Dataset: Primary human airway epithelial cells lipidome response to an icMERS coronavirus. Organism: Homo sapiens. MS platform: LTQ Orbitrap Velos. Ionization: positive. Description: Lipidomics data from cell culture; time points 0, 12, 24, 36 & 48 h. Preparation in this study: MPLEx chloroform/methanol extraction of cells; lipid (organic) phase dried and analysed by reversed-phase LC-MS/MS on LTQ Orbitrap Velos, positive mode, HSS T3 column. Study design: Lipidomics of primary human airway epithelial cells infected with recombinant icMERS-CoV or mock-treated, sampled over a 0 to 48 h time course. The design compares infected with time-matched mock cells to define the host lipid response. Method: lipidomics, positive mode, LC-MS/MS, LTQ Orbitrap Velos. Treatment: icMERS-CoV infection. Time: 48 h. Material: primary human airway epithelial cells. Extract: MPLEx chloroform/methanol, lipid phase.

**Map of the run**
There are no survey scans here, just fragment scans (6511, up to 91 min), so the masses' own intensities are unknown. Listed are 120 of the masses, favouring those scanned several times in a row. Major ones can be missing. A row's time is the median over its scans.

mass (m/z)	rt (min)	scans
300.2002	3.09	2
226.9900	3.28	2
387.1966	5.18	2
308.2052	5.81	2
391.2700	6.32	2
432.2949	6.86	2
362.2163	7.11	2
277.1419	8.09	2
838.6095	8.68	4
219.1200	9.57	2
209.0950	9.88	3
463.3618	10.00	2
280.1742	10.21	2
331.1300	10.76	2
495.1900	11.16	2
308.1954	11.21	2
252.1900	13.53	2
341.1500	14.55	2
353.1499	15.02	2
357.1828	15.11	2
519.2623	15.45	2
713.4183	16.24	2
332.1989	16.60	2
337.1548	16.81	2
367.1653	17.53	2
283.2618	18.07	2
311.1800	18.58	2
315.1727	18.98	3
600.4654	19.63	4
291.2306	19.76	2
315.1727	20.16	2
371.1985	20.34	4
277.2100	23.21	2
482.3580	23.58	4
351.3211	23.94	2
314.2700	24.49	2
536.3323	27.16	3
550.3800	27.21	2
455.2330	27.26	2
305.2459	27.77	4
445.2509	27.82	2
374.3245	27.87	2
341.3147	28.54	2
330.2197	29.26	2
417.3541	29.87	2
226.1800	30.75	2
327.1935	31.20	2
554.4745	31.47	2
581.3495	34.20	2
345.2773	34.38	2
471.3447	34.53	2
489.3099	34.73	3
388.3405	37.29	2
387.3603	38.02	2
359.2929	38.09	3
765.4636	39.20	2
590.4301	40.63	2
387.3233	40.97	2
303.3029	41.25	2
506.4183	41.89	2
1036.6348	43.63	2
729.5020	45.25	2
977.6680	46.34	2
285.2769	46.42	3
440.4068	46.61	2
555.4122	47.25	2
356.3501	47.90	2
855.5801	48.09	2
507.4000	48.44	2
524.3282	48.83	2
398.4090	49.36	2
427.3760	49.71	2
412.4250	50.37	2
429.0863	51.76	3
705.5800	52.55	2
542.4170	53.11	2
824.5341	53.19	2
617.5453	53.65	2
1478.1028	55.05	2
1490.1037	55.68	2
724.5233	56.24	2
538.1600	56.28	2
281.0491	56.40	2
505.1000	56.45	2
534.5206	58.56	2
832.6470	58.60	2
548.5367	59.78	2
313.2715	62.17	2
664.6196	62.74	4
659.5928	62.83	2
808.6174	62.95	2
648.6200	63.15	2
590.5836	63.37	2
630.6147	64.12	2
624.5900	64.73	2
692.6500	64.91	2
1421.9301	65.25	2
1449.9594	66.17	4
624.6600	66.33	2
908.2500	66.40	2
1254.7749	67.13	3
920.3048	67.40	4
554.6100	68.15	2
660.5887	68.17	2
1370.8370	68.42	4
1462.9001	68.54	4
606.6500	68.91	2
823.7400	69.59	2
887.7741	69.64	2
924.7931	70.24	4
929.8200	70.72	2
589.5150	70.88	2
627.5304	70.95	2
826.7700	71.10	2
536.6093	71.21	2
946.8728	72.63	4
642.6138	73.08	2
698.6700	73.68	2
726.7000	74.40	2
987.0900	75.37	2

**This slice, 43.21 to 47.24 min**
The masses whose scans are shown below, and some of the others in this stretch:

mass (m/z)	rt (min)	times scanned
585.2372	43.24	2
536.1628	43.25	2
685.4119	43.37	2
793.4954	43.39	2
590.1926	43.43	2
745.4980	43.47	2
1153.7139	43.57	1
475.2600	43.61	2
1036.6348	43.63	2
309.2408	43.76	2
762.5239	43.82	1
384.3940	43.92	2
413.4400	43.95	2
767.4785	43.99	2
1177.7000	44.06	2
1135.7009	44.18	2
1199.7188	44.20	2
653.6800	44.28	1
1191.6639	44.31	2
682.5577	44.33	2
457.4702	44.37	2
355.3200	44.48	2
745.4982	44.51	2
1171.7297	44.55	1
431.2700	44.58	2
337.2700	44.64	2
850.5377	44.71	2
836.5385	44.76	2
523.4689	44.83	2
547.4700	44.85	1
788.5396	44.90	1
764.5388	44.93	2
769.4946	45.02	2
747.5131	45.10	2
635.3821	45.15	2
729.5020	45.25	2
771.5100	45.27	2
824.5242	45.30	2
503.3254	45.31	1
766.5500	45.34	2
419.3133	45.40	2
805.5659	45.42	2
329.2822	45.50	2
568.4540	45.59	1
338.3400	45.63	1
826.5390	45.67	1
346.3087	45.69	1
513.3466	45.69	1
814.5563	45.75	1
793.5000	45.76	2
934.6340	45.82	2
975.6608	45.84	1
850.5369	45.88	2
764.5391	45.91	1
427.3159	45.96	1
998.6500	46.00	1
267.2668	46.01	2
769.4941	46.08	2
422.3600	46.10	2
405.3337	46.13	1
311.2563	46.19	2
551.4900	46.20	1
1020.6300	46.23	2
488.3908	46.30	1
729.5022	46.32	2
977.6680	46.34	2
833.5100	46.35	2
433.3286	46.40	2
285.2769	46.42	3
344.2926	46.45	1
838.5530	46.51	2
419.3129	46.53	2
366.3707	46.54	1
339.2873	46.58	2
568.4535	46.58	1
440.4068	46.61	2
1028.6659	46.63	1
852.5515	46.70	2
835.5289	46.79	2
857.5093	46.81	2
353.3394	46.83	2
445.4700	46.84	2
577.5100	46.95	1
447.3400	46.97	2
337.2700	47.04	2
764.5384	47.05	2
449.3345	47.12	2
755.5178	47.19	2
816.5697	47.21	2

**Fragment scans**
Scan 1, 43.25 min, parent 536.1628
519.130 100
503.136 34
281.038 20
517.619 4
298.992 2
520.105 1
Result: Likely siloxane background ion. A better scan would help confirm this.

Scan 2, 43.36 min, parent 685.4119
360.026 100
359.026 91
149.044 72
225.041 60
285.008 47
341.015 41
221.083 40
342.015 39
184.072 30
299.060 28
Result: Formula: undetermined. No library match.

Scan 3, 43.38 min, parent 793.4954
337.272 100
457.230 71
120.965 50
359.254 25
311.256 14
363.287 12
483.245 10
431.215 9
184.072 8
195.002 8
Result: Ion formula probably C42H75NaO10P+.
Peak assignments:
  195.002 C3H9NaO6P+
  311.256 C19H35O3+
  337.272 C21H37O3+
  359.254 C21H36NaO3+

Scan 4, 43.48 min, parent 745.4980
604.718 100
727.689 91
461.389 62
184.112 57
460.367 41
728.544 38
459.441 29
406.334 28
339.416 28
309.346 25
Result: Ion formula probably C40H74O10P+. Another ion of the same compound would help confirm this.

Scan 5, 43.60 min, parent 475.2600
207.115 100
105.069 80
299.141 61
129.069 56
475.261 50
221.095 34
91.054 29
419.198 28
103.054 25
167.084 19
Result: Neutral losses: C4H8 to 419.198. Formula candidates: C34H35O2+, score 0.61. If C34H35O2+: fragments: 419.198 C30H27O2+, 299.141 C22H19O+, 221.095 C16H13O+, 207.115 C16H15+, 167.084 C13H11+, 129.069 C10H9+, 105.069 C8H9+, 103.054 C8H7+, 91.054 C7H7+. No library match.

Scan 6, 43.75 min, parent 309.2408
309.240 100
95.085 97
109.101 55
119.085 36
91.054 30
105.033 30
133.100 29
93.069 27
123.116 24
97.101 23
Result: Tentatively the lipid MG 16:2 (C19H34O4, [M+H-H2O]+).
Peak assignments:
  91.054 C7H7+
  93.069 C7H9+
  95.085 C7H11+
  97.101 C7H13+
  105.033 C7H5O+
  109.101 C8H13+
  119.085 C9H11+
  123.116 C9H15+
  133.100 C10H13+
  309.240 precursor

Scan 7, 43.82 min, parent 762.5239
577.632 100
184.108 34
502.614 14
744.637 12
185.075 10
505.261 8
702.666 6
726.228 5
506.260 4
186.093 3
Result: Ion formula probably C40H77NO10P+. A better scan would help confirm this. Much of the strong signal is not assigned to this ion.

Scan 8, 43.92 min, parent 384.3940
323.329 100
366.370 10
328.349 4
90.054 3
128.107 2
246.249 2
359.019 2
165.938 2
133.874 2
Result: Formula candidates: C23H50N3O+, score 0.13. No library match.

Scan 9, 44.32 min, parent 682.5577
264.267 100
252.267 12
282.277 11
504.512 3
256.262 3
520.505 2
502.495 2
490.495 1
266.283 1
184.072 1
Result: Likely formula C40H77NO8 ([M+H-H2O]+, ion C40H76NO7+). Likely class: Sphingolipids.
Peak assignments:
  252.267 C17H34N+
  264.267 C18H34N+
  282.277 C18H36NO+

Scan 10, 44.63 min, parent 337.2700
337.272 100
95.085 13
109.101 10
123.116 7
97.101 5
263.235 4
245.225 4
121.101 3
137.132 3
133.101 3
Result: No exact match. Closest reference: FA 18:2 ethyl ester ([M+H]+ 309.2788), shifted by +27.9949 (+CO). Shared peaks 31, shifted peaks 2. Formula C21H36O3, [M+H]+. Treat the relationship as a lead only.
Peak assignments:
  95.085 C7H11+
  97.101 C7H13+
  109.101 C8H13+
  121.101 C9H13+
  123.116 C9H15+
  133.101 C10H13+
  137.132 C10H17+
  245.225 C18H29+
  263.235 C18H31O+
  337.272 precursor

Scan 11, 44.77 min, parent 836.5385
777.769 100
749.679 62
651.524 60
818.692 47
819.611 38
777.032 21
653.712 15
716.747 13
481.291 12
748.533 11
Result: Ion formula probably C46H79NO10P+. Much of the strong signal is not assigned to this ion.

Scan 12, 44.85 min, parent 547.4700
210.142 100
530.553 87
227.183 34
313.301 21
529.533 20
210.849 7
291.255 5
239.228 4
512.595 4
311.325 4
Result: Ion formula probably C35H63O4+. A better scan would help confirm this. Much of the strong signal is not assigned to this ion.

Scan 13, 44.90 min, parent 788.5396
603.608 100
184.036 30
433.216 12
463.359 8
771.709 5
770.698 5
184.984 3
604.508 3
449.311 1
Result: Ion formula probably C42H79NO10P+.

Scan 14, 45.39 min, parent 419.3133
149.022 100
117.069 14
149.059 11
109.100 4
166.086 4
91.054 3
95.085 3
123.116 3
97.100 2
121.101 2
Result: Likely formula C26H42O4 ([M+H]+, ion C26H43O4+).
Peak assignments:
  117.069 C9H9+
  149.022 C8H5O3+
  149.059 C9H9O2+

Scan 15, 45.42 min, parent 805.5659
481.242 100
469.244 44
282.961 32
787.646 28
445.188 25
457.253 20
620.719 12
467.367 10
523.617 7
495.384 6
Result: Ion formula probably C42H82N2O10P+.

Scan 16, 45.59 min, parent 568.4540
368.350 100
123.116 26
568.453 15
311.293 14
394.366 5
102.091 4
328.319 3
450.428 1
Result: Likely formula C33H61NO6 ([M+H]+, ion C33H62NO6+).
Structure candidates for C33H61NO6 [M+H]+, most likely first:
  CCCCCCCCCCCCCCCCCC(=O)OCCN1C(C)(C)CC(OC(=O)CCC(=O)O)CC1(C)C (in silico) (21%)
  none of these (79%)
Peak assignments:
  123.116 C9H15+
  311.293 C20H39O2+
  368.350 C23H46NO2+
  394.366 C25H48NO2+
  568.453 precursor

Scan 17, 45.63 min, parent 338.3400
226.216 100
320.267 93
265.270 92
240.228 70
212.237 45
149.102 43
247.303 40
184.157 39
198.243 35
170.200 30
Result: Ion formula probably C22H44NO+.

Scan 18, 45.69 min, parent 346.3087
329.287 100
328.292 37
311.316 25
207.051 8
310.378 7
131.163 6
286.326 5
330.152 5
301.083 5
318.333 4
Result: Ion formula probably C23H40NO+. A better scan would help confirm this.

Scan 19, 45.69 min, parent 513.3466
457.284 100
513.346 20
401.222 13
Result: Ion formula probably C32H50O3P+.
Structure candidates for C32H49O3P [M+H]+, most likely first:
  CC(C)COp1oc2c(C(C)(C)C)cc(C(C)(C)C)cc2c2cc(C(C)(C)C)cc(C(C)(C)C)c2o1 (12%)
  CCCCOp1oc2c(C(C)(C)C)cc(C(C)(C)C)cc2c2cc(C(C)(C)C)cc(C(C)(C)C)c2o1 (in silico) (8%)
  CC(C)COp1oc2c(CC(C)C)cc(CC(C)C)cc2c2cc(CC(C)C)cc(CC(C)C)c2o1 (4%)
  none of these (76%)
Peak assignments:
  401.222 C24H34O3P+
  457.284 C28H42O3P+
  513.346 precursor

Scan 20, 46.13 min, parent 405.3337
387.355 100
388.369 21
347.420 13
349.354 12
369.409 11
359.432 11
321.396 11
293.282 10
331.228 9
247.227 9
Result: Ion formula probably C26H45O3+. A better scan would help confirm this. Much of the strong signal is not assigned to this ion.

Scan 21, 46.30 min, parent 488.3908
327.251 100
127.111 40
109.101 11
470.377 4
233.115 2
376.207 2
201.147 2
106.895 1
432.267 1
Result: Ion formula probably C27H54NO6+.
Peak assignments:
  109.101 C8H13+
  127.111 C8H15O+
  327.251 C19H35O4+

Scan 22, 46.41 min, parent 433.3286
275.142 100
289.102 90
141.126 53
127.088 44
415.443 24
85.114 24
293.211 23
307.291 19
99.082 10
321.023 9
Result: Ion formula probably C27H45O4+. A better scan would help confirm this. Much of the strong signal is not assigned to this ion.

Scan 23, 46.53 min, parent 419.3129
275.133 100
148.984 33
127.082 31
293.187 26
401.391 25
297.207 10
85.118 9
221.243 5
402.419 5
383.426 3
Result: Ion formula C26H43O4+; adduct and structure open. A better scan would help confirm this. Much of the strong signal is not assigned to this ion.

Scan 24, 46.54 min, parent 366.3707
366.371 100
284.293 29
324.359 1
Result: Ion formula probably C24H48NO+. A better scan would help confirm this.
Peak assignments:
  284.293 C18H38NO+
  366.371 precursor

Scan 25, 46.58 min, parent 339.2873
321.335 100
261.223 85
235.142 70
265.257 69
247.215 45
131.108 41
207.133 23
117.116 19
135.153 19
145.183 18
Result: Ion formula C21H39O3+; adduct and structure open. A better scan would help confirm this. Much of the strong signal is not assigned to this ion.

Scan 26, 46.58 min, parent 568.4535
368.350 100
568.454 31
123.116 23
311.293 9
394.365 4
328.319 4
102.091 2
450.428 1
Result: Likely formula C33H61NO6 ([M+H]+, ion C33H62NO6+).
Structure candidates for C33H61NO6 [M+H]+, most likely first:
  CCCCCCCCCCCCCCCCCC(=O)OCCN1C(C)(C)CC(OC(=O)CCC(=O)O)CC1(C)C (in silico) (21%)
  none of these (79%)
Peak assignments:
  123.116 C9H15+
  311.293 C20H39O2+
  368.350 C23H46NO2+
  394.365 C25H48NO2+
  568.454 precursor

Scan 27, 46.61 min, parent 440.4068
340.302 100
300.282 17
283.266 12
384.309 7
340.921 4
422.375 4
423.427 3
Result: Ion formula C27H54NO3+; adduct and structure open. A better scan would help confirm this. Much of the strong signal is not assigned to this ion.

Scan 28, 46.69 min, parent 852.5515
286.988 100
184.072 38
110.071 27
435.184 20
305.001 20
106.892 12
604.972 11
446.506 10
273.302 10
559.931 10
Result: Ion formula probably C43H83NO13P+. Another ion of the same compound would help confirm this.

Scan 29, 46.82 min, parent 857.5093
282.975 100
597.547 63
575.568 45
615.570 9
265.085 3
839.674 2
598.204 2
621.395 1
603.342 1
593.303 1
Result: Likely formula C43H79O13P ([M+Na]+, ion C43H79NaO13P+). Likely class: Glycerophospholipids. A better scan would help confirm this.
Peak assignments:
  575.568 C37H76NaO2+
  615.570 C41H75O3+

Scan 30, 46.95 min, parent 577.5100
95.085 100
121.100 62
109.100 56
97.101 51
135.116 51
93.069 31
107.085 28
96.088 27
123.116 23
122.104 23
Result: Low-mass fragments fit 135.116 C10H15+, 123.116 C9H15+, 121.100 C9H13+, 109.100 C8H13+, 107.085 C8H11+, 97.101 C7H13+, 95.085 C7H11+, 93.069 C7H9+. Formula: undetermined. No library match.

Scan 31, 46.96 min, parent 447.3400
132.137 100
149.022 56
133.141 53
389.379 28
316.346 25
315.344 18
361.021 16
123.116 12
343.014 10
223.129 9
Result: Low-mass fragments fit 132.137 C7H18NO+, 123.116 C9H15+. Formula: undetermined. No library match.

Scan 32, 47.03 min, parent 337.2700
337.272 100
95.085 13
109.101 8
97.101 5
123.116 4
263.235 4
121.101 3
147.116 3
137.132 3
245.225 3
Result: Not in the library, but it fragments like FA 18:2 ethyl ester offset by +27.9949 = +CO. (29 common, 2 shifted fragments) Ion C21H37O3+, neutral C21H36O3. The scaffold is a hypothesis.
Peak assignments:
  95.085 C7H11+
  97.101 C7H13+
  109.101 C8H13+
  121.101 C9H13+
  123.116 C9H15+
  137.132 C10H17+
  147.116 C11H15+
  245.225 C18H29+
  263.235 C18H31O+
  337.272 precursor

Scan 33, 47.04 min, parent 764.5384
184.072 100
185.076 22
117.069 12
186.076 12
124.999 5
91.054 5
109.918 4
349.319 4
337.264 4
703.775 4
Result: Ion formula probably C40H79NO10P+. A better scan would help confirm this.
Peak assignments:
  91.054 C7H7+
  117.069 C9H9+
  124.999 C2H6O4P+
  184.072 C5H15NO4P+

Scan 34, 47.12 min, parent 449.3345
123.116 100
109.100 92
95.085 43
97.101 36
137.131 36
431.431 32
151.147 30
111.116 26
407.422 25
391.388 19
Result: Low-mass fragments fit 151.147 C11H19+, 137.131 C10H17+, 123.116 C9H15+, 111.116 C8H15+, 109.100 C8H13+, 97.101 C7H13+, 95.085 C7H11+. Formula: undetermined. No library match.

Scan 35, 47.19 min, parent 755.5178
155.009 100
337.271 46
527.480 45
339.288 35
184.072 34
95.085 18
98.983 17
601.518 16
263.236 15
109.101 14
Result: Low-mass fragments fit 109.101 C8H13+, 95.085 C7H11+. Formula: undetermined. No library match.

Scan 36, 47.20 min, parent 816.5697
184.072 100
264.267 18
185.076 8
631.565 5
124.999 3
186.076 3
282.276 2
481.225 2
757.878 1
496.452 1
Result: [M+H]+ of PS 38:2, C44H82NO10P.
Peak assignments:
  184.072 C5H15NO4P+
  264.267 C18H34N+
  631.565 C41H75O4+

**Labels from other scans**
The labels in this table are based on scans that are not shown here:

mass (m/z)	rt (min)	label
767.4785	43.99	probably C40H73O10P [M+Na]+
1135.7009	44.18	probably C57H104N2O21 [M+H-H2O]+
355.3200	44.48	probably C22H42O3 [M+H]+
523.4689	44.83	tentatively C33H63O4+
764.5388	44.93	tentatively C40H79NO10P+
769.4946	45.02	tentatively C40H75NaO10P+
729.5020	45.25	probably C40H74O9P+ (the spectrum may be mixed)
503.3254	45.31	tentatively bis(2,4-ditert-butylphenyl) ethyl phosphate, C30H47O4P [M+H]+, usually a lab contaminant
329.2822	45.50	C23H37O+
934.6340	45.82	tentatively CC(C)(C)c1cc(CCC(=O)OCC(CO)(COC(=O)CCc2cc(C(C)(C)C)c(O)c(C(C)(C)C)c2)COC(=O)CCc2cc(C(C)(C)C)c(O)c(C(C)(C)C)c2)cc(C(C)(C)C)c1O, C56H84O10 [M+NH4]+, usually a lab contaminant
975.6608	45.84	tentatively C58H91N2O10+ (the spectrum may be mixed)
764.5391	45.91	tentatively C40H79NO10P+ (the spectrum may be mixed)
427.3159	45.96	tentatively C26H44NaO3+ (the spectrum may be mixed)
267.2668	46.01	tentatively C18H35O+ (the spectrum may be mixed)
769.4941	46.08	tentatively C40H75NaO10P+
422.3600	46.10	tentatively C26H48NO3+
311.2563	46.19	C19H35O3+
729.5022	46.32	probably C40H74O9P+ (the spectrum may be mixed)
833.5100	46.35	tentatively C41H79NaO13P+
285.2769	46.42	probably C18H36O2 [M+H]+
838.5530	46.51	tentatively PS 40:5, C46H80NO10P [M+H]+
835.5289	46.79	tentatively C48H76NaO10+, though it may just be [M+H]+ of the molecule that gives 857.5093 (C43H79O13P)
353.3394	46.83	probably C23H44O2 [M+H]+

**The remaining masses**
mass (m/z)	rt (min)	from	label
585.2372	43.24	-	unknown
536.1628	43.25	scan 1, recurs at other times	probably a siloxane background ion (perhaps background, or a peak's tail)
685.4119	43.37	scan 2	unknown
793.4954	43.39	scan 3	tentatively C42H75NaO10P+
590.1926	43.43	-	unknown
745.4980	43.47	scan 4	tentatively C40H74O10P+
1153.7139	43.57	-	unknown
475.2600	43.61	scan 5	unknown
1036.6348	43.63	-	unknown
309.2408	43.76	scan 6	tentatively MG 16:2, C19H34O4 [M+H-H2O]+
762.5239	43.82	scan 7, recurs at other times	tentatively C40H77NO10P+ (the spectrum may be mixed) (perhaps background, or a peak's tail)
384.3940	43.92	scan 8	unknown
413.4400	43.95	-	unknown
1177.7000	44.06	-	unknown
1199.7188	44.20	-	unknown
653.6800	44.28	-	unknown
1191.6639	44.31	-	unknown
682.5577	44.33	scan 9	probably C40H77NO8 [M+H-H2O]+
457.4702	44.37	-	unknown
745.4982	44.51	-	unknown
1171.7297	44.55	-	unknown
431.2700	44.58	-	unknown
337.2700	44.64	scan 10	probably C21H36O3 [M+H]+
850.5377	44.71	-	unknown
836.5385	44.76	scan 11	tentatively C46H79NO10P+ (the spectrum may be mixed)
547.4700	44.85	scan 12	tentatively C35H63O4+ (the spectrum may be mixed)
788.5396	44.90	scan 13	tentatively C42H79NO10P+
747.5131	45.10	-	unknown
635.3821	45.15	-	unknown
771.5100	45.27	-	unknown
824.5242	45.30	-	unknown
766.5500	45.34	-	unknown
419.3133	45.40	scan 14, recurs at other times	probably C26H42O4 [M+H]+ (perhaps background, or a peak's tail)
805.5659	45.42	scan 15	tentatively C42H82N2O10P+
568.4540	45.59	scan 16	probably C33H61NO6 [M+H]+
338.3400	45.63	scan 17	tentatively C22H44NO+
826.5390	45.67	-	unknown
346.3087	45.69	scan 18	tentatively C23H40NO+
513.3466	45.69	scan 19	tentatively C32H50O3P+
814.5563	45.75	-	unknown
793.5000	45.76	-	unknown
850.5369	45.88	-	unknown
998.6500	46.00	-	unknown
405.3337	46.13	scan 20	tentatively C26H45O3+ (the spectrum may be mixed)
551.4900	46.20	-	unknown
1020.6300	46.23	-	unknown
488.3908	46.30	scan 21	tentatively C27H54NO6+
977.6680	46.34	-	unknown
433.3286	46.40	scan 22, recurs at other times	tentatively C27H45O4+ (the spectrum may be mixed) (perhaps background, or a peak's tail)
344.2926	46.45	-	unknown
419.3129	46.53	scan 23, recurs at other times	probably C26H43O4+ (the spectrum may be mixed) (perhaps background, or a peak's tail)
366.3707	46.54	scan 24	tentatively C24H48NO+
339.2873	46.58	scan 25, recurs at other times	probably C21H39O3+ (the spectrum may be mixed) (perhaps background, or a peak's tail)
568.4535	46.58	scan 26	probably C33H61NO6 [M+H]+
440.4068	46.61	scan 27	probably C27H54NO3+ (the spectrum may be mixed)
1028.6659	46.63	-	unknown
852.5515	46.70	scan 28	tentatively C43H83NO13P+
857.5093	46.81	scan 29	probably C43H79O13P [M+Na]+
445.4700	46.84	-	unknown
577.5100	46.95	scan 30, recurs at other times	unknown (perhaps background, or a peak's tail)
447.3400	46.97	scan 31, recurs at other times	unknown (perhaps background, or a peak's tail)
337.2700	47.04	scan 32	C21H37O3+
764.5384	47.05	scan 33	tentatively C40H79NO10P+
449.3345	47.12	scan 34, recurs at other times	unknown (perhaps background, or a peak's tail)
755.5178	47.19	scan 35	unknown
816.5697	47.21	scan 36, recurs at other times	PS 38:2, C44H82NO10P [M+H]+ (perhaps background, or a peak's tail)